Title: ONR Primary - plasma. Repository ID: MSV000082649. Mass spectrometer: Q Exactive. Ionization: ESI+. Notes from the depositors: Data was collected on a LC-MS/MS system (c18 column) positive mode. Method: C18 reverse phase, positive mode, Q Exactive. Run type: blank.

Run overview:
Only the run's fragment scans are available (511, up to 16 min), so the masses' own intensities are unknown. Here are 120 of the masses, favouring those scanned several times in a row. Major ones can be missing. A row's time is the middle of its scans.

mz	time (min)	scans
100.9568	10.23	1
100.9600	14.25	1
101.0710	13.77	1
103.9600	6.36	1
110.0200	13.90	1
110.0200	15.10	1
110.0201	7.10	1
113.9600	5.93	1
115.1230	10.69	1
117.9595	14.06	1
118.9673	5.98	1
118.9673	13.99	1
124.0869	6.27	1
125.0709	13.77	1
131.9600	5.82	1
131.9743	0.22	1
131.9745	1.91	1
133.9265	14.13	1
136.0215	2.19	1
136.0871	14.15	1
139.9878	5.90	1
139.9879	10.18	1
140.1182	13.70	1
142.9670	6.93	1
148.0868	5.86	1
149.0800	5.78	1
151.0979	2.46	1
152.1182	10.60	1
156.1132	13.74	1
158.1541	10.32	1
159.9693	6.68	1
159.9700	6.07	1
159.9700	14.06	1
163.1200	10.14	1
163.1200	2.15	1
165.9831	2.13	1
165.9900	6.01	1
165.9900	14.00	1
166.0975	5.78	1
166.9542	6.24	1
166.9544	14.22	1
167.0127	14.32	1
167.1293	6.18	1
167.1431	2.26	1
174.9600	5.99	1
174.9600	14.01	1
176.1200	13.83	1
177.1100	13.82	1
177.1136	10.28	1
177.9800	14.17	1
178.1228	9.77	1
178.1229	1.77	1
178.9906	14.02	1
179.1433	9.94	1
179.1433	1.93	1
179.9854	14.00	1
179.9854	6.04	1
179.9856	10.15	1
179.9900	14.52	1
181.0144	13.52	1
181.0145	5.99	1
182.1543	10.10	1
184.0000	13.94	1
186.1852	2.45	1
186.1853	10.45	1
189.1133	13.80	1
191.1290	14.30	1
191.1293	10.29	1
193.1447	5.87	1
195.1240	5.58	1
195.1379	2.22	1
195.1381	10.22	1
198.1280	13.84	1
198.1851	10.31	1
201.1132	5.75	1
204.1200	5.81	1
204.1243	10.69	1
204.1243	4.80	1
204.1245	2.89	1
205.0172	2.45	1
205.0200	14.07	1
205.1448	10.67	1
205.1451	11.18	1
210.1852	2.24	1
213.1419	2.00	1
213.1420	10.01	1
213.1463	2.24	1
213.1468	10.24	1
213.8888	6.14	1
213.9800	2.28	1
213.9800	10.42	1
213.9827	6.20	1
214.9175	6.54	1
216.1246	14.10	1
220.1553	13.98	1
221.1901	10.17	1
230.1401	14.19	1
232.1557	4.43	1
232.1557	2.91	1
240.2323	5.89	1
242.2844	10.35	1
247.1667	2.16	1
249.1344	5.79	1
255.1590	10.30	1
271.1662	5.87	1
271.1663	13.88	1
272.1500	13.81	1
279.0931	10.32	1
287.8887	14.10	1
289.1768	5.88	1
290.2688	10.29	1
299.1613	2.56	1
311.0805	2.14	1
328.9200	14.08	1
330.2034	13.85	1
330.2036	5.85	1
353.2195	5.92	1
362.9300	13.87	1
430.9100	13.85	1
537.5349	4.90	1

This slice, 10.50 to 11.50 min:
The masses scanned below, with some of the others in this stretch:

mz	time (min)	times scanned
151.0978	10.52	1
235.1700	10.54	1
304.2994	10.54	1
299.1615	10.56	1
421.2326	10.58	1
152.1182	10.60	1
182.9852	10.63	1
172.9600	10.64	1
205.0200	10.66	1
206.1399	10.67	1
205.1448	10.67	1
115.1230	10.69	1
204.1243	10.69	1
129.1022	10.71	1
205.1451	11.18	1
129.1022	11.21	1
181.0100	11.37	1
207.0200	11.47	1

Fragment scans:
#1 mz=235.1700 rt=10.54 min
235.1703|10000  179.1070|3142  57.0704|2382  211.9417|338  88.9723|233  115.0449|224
[M+H]+ of C15H22O2; best candidate, uncertain: 3,5-Ditert-butyl-4-hydroxybenzaldehyde, CC(C)(C)c1cc(C=O)cc(C(C)(C)C)c1O. A better scan would help confirm this.
Structure candidates for C15H22O2 [M+H]+, most likely first: 60% 3,5-Ditert-butyl-4-hydroxybenzaldehyde, CC(C)(C)c1cc(C=O)cc(C(C)(C)C)c1O; 16% 3,5-Di-tert-butylsalicylaldehyde, CC(C)(C)c1cc(C=O)c(O)c(C(C)(C)C)c1; 3% 3,5-Di-tert-butylbenzoic acid, CC(C)(C)c1cc(C(=O)O)cc(C(C)(C)C)c1; 21% something else
Annotated peaks: 235.1703 C15H23O2+ precursor; 179.1070 C11H15O2+ (C4H8 lost); 57.0704 C4H9+ (C11H14O2 lost)

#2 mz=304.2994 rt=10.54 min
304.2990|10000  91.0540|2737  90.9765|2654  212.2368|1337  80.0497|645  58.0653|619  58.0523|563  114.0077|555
Likely Benzododecinium, CCCCCCCCCCCC[N+](C)(C)Cc1ccccc1 or a close isomer (C21H38N, [M]+). Likely class: Benzene and substituted derivatives.
Structure candidates for C21H38N [M]+, most likely first: 44% Benzododecinium, CCCCCCCCCCCC[N+](C)(C)Cc1ccccc1; 56% something else
Annotated peaks: 304.2990 C21H38N+ precursor; 212.2368 C14H30N+ (C7H8 lost); 91.0540 C7H7+; 80.0497 C5H6N+; 58.0653 C3H8N+

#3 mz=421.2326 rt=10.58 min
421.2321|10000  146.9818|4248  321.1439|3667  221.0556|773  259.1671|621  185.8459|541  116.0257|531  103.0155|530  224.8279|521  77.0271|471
Likely Tri(butoxyethyl)phosphate, CCCCOCCOP(=O)(OCCOCCCC)OCCOCCCC (C18H39O7P, [M+Na]+). Likely class: Organic phosphoric acids and derivatives.
Structure candidates for C18H39O7P [M+Na]+, most likely first: 87% Tri(butoxyethyl)phosphate, CCCCOCCOP(=O)(OCCOCCCC)OCCOCCCC; 4% tris[2-(2-methylpropoxy)ethyl] phosphate, CC(C)COCCOP(=O)(OCCOCC(C)C)OCCOCC(C)C; 9% something else
Annotated peaks: 421.2321 C18H39NaO7P+ precursor; 321.1439 C12H27NaO6P+ (C6H12O lost); 221.0556 C6H15NaO5P+; 146.9818 C2H5NaO4P+

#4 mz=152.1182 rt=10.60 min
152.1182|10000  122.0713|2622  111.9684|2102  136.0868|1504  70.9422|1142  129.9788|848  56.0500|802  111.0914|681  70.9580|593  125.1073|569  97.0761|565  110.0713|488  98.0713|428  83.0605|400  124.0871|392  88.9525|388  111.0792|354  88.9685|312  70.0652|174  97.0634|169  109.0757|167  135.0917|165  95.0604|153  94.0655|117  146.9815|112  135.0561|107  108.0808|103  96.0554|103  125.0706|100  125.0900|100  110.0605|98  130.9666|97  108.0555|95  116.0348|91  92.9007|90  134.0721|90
Ion formula probably C8H14N3+. This spectrum alone may not be enough to confirm it.
Annotated peaks: 152.1182 C8H14N3+ precursor; 136.0868 C7H10N3+ (CH4 lost); 135.0917 C8H11N2+ (NH3 lost); 125.1073 C7H13N2+ (HCN lost); 124.0871 C6H10N3+ (C2H4 lost); 122.0713 C6H8N3+ (C2H6 lost); 111.0914 C6H11N2+ (C2H3N lost); 110.0713 C5H8N3+ (C3H6 lost); 109.0757 C6H9N2+ (C2H5N lost); 98.0713 C4H8N3+ (C4H6 lost); 97.0761 C5H9N2+ (C3H5N lost); 95.0604 C5H7N2+ (C3H7N lost); 94.0655 C6H8N+ (C2H6N2 lost); 83.0605 C4H7N2+ (C4H7N lost); 70.0652 C4H8N+ (C4H6N2 lost); 56.0500 C3H6N+ (C5H8N2 lost)

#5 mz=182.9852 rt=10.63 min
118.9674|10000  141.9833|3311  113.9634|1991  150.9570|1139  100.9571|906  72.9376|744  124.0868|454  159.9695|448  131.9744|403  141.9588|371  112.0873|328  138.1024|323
Reads as inorganic or metal-containing ion.

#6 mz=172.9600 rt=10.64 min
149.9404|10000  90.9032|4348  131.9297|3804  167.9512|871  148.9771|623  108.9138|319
Reads as inorganic or metal-containing ion.

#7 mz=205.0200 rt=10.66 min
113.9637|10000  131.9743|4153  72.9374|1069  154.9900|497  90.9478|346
Reads as inorganic or metal-containing ion.

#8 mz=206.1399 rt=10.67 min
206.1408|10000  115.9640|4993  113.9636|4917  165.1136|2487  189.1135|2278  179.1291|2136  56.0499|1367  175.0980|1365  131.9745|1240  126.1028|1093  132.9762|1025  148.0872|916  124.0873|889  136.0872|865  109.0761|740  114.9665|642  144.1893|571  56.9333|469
Ion formula C10H16N5+; adduct and structure open. This ion alone may not settle the call.
Annotated peaks: 206.1408 C10H16N5+ precursor; 189.1135 C10H13N4+ (NH3 lost); 179.1291 C9H15N4+ (HCN lost); 175.0980 C9H11N4+ (CH5N lost); 165.1136 C8H13N4+ (C2H3N lost); 148.0872 C8H10N3+ (C2H6N2 lost); 136.0872 C7H10N3+ (C3H6N2 lost); 126.1028 C6H12N3+ (C4H4N2 lost); 124.0873 C6H10N3+ (C4H6N2 lost); 109.0761 C6H9N2+ (C4H7N3 lost); 56.0499 C3H6N+ (C7H10N4 lost)

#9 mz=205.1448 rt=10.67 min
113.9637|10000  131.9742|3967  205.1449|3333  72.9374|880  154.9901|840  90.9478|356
Reads as inorganic or metal-containing ion.

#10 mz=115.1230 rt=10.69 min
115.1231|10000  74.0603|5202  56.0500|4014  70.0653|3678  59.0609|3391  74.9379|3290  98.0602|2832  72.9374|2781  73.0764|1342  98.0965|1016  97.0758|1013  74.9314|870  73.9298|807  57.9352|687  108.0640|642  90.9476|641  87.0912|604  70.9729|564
Ion formula C6H15N2+; adduct and structure open.

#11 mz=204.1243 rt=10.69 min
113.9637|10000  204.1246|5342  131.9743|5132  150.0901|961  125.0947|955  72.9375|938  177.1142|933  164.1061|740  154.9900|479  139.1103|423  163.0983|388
Ion formula probably C10H14N5+. This spectrum alone may not be enough to confirm it. Some main peaks are unassigned, so the spectrum may be mixed.

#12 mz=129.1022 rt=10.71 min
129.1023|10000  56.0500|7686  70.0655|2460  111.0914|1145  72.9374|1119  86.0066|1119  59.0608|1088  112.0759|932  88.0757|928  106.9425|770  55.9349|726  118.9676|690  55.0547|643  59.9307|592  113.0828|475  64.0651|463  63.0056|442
Likely formula C6H12N2O ([M+H]+, ion C6H13N2O+).
Annotated peaks: 129.1023 C6H13N2O+ precursor; 112.0759 C6H10NO+ (NH3 lost); 111.0914 C6H11N2+ (H2O lost); 88.0757 C4H10NO+ (C2H3N lost); 70.0655 C4H8N+ (C2H5NO lost); 59.0608 C2H7N2+ (C4H6O lost); 56.0500 C3H6N+ (C3H7NO lost); 55.0547 C4H7+ (C2H6N2O lost)

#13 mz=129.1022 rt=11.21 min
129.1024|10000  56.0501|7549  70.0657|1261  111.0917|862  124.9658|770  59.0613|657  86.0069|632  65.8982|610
Likely formula C6H12N2O ([M+H]+, ion C6H13N2O+).
Annotated peaks: 129.1024 C6H13N2O+ precursor; 111.0917 C6H11N2+ (H2O lost); 70.0657 C4H8N+ (C2H5NO lost); 59.0613 C2H7N2+ (C4H6O lost); 56.0501 C3H6N+ (C3H7NO lost)

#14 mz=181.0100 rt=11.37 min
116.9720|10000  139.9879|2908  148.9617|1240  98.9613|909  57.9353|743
Reads as inorganic or metal-containing ion.

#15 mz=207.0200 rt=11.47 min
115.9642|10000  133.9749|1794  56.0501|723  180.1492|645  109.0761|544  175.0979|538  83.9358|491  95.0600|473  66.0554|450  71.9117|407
Reads as inorganic or metal-containing ion.

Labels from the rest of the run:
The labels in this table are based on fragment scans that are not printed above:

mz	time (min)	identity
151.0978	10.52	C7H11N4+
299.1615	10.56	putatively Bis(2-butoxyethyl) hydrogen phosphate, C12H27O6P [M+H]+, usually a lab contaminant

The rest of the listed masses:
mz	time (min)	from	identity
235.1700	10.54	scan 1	tentatively 3,5-Ditert-butyl-4-hydroxybenzaldehyde, C15H22O2 [M+H]+, usually a lab contaminant
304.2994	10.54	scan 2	likely Benzododecinium or an isomer, C21H38N [M]+, usually a lab contaminant
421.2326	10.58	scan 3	likely Tri(butoxyethyl)phosphate, C18H39O7P [M+Na]+, usually a lab contaminant
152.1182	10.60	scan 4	tentatively C8H14N3+
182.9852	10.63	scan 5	probably an inorganic or metal-containing ion
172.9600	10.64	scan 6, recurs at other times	probably an inorganic or metal-containing ion (perhaps background, or a peak's tail)
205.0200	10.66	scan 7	probably an inorganic or metal-containing ion
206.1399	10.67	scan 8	probably C10H16N5+
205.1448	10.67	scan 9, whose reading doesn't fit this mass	no label
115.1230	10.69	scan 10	probably C6H15N2+
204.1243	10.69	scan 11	tentatively C10H14N5+ (the spectrum may be mixed)
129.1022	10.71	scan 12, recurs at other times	probably C6H12N2O [M+H]+ (perhaps background, or a peak's tail)
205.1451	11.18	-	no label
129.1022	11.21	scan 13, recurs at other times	probably C6H12N2O [M+H]+ (perhaps background, or a peak's tail)
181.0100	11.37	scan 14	probably an inorganic or metal-containing ion
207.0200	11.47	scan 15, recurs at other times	probably an inorganic or metal-containing ion (perhaps background, or a peak's tail)